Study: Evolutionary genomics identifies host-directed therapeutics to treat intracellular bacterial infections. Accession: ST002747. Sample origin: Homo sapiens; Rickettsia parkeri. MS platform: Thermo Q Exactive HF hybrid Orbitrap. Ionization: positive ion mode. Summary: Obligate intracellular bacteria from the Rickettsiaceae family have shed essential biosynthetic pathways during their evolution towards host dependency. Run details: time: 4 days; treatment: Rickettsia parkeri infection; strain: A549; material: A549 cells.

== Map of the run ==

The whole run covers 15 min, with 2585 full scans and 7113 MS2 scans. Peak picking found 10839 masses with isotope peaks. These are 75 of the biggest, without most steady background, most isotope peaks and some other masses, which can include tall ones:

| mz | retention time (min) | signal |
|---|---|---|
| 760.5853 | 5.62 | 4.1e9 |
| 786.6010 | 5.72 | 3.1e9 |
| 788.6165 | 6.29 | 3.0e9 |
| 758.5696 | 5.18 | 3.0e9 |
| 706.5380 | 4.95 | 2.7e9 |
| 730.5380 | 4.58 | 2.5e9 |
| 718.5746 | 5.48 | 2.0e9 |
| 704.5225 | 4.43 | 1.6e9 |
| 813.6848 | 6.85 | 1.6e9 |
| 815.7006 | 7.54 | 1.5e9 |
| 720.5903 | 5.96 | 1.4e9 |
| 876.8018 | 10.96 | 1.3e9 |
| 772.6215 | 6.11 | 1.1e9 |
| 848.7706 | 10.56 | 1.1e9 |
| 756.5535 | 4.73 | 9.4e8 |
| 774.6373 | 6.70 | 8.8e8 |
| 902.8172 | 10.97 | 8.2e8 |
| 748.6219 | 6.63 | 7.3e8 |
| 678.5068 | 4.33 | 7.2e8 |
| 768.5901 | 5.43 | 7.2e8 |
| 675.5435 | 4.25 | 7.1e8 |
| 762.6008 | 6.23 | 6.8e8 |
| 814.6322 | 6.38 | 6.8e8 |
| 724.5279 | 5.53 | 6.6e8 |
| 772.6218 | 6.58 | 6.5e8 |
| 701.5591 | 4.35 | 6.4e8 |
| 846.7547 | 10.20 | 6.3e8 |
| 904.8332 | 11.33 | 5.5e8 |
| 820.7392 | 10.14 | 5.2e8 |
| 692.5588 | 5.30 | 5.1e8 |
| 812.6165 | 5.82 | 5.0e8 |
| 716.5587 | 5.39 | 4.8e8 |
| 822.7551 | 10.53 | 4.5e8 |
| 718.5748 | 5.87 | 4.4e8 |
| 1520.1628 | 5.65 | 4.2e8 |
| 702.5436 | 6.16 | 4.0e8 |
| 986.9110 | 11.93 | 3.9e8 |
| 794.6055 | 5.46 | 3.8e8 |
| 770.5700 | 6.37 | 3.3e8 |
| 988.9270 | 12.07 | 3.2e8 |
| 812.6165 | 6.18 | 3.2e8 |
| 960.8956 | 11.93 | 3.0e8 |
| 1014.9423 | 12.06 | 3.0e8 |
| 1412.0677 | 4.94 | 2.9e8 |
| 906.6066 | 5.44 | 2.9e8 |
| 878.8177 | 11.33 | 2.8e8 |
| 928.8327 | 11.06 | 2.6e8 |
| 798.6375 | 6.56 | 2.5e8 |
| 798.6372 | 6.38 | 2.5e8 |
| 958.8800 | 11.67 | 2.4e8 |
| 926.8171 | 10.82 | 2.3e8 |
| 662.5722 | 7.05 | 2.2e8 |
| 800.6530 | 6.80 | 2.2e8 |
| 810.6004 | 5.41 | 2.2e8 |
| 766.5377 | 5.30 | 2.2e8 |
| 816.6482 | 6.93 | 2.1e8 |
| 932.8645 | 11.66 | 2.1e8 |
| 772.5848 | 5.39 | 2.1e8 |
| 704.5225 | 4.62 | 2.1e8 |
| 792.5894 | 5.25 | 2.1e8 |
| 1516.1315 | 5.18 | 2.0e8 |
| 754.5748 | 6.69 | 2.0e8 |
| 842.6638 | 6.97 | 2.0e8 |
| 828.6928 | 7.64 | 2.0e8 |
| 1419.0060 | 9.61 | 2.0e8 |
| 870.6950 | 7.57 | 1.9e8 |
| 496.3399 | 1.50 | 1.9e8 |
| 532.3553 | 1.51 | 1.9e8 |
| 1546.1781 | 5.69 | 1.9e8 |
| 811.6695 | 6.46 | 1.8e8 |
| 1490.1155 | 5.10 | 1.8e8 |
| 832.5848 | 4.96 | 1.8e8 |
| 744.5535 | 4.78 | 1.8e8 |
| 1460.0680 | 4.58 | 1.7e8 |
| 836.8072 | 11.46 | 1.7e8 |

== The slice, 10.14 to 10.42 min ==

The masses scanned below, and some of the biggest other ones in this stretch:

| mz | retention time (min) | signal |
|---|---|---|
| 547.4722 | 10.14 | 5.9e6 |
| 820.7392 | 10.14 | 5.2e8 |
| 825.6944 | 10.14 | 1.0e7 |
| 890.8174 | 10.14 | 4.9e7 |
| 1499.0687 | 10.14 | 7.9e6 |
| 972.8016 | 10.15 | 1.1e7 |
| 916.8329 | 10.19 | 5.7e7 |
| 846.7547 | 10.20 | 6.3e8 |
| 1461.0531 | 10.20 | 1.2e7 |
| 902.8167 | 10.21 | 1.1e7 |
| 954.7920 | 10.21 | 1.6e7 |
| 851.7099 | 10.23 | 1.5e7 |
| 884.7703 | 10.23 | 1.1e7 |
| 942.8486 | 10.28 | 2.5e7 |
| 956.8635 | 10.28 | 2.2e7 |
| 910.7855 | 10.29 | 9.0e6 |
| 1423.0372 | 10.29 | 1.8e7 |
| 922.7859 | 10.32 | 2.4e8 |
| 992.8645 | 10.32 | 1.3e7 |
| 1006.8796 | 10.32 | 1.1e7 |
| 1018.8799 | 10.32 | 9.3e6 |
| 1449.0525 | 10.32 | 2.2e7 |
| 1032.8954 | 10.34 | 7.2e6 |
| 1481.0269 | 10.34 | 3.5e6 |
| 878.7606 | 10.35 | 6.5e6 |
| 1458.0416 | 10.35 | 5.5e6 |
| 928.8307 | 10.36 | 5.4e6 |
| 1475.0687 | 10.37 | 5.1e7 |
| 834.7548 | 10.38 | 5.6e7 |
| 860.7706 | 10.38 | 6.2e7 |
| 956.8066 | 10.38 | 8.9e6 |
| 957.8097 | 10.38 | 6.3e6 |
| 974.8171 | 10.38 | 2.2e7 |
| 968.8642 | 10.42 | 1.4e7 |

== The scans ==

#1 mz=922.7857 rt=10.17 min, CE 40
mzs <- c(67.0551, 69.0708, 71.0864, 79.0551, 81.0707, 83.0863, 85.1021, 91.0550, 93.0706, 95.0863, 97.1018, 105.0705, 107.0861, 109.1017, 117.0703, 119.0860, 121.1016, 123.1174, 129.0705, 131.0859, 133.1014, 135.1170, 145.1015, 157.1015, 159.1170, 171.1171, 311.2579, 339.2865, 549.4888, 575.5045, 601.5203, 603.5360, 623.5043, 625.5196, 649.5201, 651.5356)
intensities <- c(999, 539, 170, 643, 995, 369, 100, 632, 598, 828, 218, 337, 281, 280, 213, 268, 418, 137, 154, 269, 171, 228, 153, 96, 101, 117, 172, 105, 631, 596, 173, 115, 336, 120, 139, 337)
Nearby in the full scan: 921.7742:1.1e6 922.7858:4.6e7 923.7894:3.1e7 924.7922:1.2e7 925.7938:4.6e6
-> triacylglycerol; TG 56:7; C59H100O6; [M+NH4]+. Sum composition; the individual chains are not resolved.
Peaks: 67.0551 C5H7+ | 69.0708 C5H9+ | 71.0864 C5H11+ | 79.0551 C6H7+ | 81.0707 C6H9+ | 83.0863 C6H11+ | 85.1021 C6H13+ | 91.0550 C7H7+ | 93.0706 C7H9+ | 95.0863 C7H11+ | 97.1018 C7H13+ | 105.0705 C8H9+ | 107.0861 C8H11+ | 109.1017 C8H13+ | 117.0703 C9H9+ | 119.0860 C9H11+ | 121.1016 C9H13+ | 123.1174 C9H15+ | 129.0705 C10H9+ | 131.0859 C10H11+ | 133.1014 C10H13+ | 135.1170 C10H15+ | 145.1015 C11H13+ | 157.1015 C12H13+ | 159.1170 C12H15+ | 171.1171 C13H15+

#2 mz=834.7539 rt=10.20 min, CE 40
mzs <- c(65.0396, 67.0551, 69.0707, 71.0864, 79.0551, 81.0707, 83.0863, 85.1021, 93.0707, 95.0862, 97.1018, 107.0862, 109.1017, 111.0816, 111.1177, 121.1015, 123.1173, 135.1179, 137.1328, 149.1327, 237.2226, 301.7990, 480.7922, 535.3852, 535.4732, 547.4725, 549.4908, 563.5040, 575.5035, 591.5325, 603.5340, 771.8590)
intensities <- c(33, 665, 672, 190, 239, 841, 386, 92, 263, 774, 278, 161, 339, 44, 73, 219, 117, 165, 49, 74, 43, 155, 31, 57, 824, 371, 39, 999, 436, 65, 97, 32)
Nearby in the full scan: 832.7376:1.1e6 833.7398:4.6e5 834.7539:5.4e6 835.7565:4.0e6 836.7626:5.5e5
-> Lipid: TG 49:2 (C52H96O6, [M+NH4]+). Only the total of carbons and double bonds is known.
Peaks: 67.0551 C5H7+ | 69.0707 C5H9+ | 71.0864 C5H11+ | 79.0551 C6H7+ | 81.0707 C6H9+ | 83.0863 C6H11+ | 85.1021 C6H13+ | 93.0707 C7H9+ | 95.0862 C7H11+ | 97.1018 C7H13+ | 107.0862 C8H11+ | 109.1017 C8H13+ | 111.0816 C7H11O+ | 111.1177 C8H15+ | 121.1015 C9H13+ | 123.1173 C9H15+ | 135.1179 C10H15+ | 137.1328 C10H17+ | 149.1327 C11H17+ | 237.2226 C16H29O+

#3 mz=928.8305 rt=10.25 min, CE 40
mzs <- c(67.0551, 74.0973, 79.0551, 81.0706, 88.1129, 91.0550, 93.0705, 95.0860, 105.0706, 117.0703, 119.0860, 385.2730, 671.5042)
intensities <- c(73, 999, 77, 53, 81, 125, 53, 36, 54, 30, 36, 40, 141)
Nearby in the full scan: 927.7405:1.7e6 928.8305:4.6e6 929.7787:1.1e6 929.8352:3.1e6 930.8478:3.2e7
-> Best ion formula, uncertain: C59H110NO6+.
Peaks: 67.0551 C5H7+ | 79.0551 C6H7+ | 81.0706 C6H9+ | 91.0550 C7H7+ | 93.0705 C7H9+ | 105.0706 C8H9+

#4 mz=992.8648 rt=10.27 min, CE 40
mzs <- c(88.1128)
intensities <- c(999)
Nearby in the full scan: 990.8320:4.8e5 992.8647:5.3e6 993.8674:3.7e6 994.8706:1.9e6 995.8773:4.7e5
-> Best ion formula, uncertain: C64H114NO6+.

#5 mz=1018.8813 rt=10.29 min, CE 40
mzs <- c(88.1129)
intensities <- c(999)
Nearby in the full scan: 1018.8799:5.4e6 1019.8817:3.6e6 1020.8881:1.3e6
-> Best ion formula, uncertain: C66H116NO6+. Likely class: Glycerolipids.

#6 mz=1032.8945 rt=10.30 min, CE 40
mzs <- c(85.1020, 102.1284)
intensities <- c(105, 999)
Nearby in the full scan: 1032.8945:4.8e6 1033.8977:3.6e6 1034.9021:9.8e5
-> Best ion formula, uncertain: C67H118NO6+.
Peaks: 85.1020 C6H13+

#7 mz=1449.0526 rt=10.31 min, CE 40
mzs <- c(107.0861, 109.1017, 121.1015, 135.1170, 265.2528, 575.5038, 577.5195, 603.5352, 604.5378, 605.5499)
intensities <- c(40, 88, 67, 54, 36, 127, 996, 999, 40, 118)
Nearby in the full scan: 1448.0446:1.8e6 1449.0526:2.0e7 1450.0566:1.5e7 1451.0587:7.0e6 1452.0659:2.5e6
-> Composition C79H152NO17P2+; not identified further. Much of the strong signal is not assigned to this ion.

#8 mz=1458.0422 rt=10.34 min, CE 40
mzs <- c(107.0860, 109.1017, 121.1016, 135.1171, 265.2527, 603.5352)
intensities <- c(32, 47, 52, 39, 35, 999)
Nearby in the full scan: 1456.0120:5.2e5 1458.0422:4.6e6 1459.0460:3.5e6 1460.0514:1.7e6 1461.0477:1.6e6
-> Composition C81H151O17P2+; not identified further. Much of the strong signal is not assigned to this ion.

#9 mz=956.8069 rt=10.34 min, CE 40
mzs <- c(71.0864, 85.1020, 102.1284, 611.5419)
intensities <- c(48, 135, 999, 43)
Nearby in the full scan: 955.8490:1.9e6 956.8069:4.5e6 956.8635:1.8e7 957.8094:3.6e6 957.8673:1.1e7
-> Best ion formula, uncertain: C63H106NO5+. The spectrum may be mixed.
Peaks: 71.0864 C5H11+ | 85.1020 C6H13+ | 611.5419 C41H71O3+

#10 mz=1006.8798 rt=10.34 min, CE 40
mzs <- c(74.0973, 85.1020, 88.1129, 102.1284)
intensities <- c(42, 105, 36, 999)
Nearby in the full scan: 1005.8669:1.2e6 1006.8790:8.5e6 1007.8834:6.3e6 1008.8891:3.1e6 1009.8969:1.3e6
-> Best ion formula, uncertain: C65H116NO6+.
Peaks: 85.1020 C6H13+

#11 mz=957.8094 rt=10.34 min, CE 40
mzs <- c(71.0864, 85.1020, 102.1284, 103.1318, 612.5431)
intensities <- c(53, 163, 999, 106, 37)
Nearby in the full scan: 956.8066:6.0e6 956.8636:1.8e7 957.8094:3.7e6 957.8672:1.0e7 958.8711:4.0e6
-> Low-mass fragments fit 102.1284 C6H16N+, 85.1020 C6H13+, 71.0864 C5H11+. The spectrum may be mixed.

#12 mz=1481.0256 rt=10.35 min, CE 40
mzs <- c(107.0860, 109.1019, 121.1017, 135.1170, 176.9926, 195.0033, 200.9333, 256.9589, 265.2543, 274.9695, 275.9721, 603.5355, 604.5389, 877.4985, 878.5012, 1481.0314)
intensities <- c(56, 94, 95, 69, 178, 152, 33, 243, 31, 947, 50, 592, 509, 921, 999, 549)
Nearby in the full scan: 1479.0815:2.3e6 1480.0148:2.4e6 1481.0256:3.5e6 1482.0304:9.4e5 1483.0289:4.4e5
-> Best ion formula, uncertain: C81H150NaO17P2+. The selected precursor is its M+1 isotope peak.

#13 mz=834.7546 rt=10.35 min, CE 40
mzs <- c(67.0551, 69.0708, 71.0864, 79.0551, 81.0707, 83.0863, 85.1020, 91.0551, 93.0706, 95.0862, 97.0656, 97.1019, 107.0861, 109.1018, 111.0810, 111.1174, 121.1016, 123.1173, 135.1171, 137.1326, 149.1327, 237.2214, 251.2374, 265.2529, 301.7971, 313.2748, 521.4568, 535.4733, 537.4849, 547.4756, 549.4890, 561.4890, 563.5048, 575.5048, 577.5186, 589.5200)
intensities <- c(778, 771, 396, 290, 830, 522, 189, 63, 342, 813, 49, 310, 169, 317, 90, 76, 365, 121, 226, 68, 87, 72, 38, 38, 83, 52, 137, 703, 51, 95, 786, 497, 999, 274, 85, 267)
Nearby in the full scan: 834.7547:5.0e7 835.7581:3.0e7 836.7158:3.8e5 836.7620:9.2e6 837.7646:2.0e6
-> Level 3: TG 49:2 | C52H96O6 | [M+NH4]+.
Peaks: 67.0551 C5H7+ | 69.0708 C5H9+ | 71.0864 C5H11+ | 79.0551 C6H7+ | 81.0707 C6H9+ | 83.0863 C6H11+ | 85.1020 C6H13+ | 91.0551 C7H7+ | 93.0706 C7H9+ | 95.0862 C7H11+ | 97.0656 C6H9O+ | 97.1019 C7H13+ | 107.0861 C8H11+ | 109.1018 C8H13+ | 111.0810 C7H11O+ | 111.1174 C8H15+ | 121.1016 C9H13+ | 123.1173 C9H15+ | 135.1171 C10H15+ | 137.1326 C10H17+ | 149.1327 C11H17+ | 313.2748 C19H37O3+ | 547.4756 C35H63O4+

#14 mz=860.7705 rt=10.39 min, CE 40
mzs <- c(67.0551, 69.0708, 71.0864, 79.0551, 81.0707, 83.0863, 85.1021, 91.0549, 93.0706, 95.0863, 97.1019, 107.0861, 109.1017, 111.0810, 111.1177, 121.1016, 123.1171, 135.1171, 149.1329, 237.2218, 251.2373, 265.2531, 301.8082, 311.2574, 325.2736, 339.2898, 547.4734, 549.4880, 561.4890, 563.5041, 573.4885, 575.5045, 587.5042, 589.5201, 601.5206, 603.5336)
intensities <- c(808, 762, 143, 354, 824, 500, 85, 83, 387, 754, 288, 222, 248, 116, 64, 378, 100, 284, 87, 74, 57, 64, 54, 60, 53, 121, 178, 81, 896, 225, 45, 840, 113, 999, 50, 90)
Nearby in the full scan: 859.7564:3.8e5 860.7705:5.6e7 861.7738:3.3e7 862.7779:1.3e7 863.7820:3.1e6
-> triacylglycerol; TG 51:3; C54H98O6; [M+NH4]+.
Peaks: 67.0551 C5H7+ | 69.0708 C5H9+ | 71.0864 C5H11+ | 79.0551 C6H7+ | 81.0707 C6H9+ | 83.0863 C6H11+ | 85.1021 C6H13+ | 91.0549 C7H7+ | 93.0706 C7H9+ | 95.0863 C7H11+ | 97.1019 C7H13+ | 107.0861 C8H11+ | 109.1017 C8H13+ | 111.0810 C7H11O+ | 111.1177 C8H15+ | 121.1016 C9H13+ | 123.1171 C9H15+ | 135.1171 C10H15+ | 149.1329 C11H17+

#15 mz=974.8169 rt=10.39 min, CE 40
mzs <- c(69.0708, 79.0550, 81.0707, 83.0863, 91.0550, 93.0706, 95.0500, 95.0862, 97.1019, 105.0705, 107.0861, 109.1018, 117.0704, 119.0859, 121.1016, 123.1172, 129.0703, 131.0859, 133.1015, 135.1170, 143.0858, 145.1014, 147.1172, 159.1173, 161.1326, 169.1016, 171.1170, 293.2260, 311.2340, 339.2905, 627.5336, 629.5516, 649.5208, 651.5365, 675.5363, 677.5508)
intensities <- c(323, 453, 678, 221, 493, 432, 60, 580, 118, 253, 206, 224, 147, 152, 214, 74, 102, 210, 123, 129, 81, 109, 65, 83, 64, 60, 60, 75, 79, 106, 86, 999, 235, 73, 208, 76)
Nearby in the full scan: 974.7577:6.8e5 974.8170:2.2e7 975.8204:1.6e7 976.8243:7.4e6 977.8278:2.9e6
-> [M+NH4]+ of TG 60:9, C63H104O6 (rule-based lipid annotation). Only the total of carbons and double bonds is known.
Peaks: 69.0708 C5H9+ | 79.0550 C6H7+ | 81.0707 C6H9+ | 83.0863 C6H11+ | 91.0550 C7H7+ | 93.0706 C7H9+ | 95.0500 C6H7O+ | 95.0862 C7H11+ | 97.1019 C7H13+ | 105.0705 C8H9+ | 107.0861 C8H11+ | 109.1018 C8H13+ | 117.0704 C9H9+ | 119.0859 C9H11+ | 121.1016 C9H13+ | 123.1172 C9H15+ | 129.0703 C10H9+ | 131.0859 C10H11+ | 133.1015 C10H13+ | 135.1170 C10H15+ | 143.0858 C11H11+ | 145.1014 C11H13+ | 147.1172 C11H15+ | 159.1173 C12H15+ | 161.1326 C12H17+ | 169.1016 C13H13+ | 171.1170 C13H15+ | 339.2905 C21H39O3+ | 651.5365 C43H71O4+

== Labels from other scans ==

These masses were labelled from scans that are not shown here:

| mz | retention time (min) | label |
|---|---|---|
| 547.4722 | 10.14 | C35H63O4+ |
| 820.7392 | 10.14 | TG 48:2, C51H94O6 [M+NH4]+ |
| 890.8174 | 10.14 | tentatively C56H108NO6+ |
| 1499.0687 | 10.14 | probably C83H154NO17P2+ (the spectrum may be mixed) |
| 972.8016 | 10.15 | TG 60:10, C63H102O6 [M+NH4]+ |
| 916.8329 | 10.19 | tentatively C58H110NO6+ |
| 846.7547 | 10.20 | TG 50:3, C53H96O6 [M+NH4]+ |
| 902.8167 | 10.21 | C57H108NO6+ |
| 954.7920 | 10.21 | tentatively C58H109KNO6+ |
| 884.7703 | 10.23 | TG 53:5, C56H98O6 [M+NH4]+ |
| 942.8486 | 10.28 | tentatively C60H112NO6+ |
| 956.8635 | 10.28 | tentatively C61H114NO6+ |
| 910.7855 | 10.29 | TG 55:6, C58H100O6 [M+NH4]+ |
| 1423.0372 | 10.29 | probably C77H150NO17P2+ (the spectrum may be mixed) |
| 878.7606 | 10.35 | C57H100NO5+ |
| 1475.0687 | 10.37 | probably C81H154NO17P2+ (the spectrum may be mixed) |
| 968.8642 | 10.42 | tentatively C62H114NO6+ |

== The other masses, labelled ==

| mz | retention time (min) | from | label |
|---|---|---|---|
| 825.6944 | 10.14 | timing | probably [M+Na]+ of the molecule that gives 820.7392 (TG 48:2) |
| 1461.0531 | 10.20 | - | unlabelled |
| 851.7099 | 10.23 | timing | probably [M+Na]+ of the molecule that gives 846.7547 (TG 50:3) |
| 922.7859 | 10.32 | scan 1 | TG 56:7, C59H100O6 [M+NH4]+ |
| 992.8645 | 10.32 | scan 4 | tentatively C64H114NO6+ |
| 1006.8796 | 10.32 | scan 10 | tentatively C65H116NO6+ |
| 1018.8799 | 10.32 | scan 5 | tentatively C66H116NO6+ |
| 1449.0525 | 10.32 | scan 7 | probably C79H152NO17P2+ (the spectrum may be mixed) |
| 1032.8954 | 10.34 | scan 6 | tentatively C67H118NO6+ |
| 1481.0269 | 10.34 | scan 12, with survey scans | probably an isotope peak of 1480.0199 |
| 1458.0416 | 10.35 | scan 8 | probably C81H151O17P2+ (the spectrum may be mixed) |
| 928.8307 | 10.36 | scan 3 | tentatively C59H110NO6+ |
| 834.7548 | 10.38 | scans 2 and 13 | TG 49:2, C52H96O6 [M+NH4]+ |
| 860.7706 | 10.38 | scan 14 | TG 51:3, C54H98O6 [M+NH4]+ |
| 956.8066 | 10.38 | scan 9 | tentatively C63H106NO5+ (the spectrum may be mixed) |
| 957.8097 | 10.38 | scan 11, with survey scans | probably an isotope peak of 956.8066 |
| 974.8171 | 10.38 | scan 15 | TG 60:9, C63H104O6 [M+NH4]+ |

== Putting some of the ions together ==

- At 10.14 min, 2 masses probably come from one molecule, TG 48:2 (C51H94O6): 820.7392 [M+NH4]+ and 825.6944 [M+Na]+.
- At 10.20 min, 2 masses probably come from one molecule, TG 50:3 (C53H96O6): 846.7547 [M+NH4]+ and 851.7099 [M+Na]+.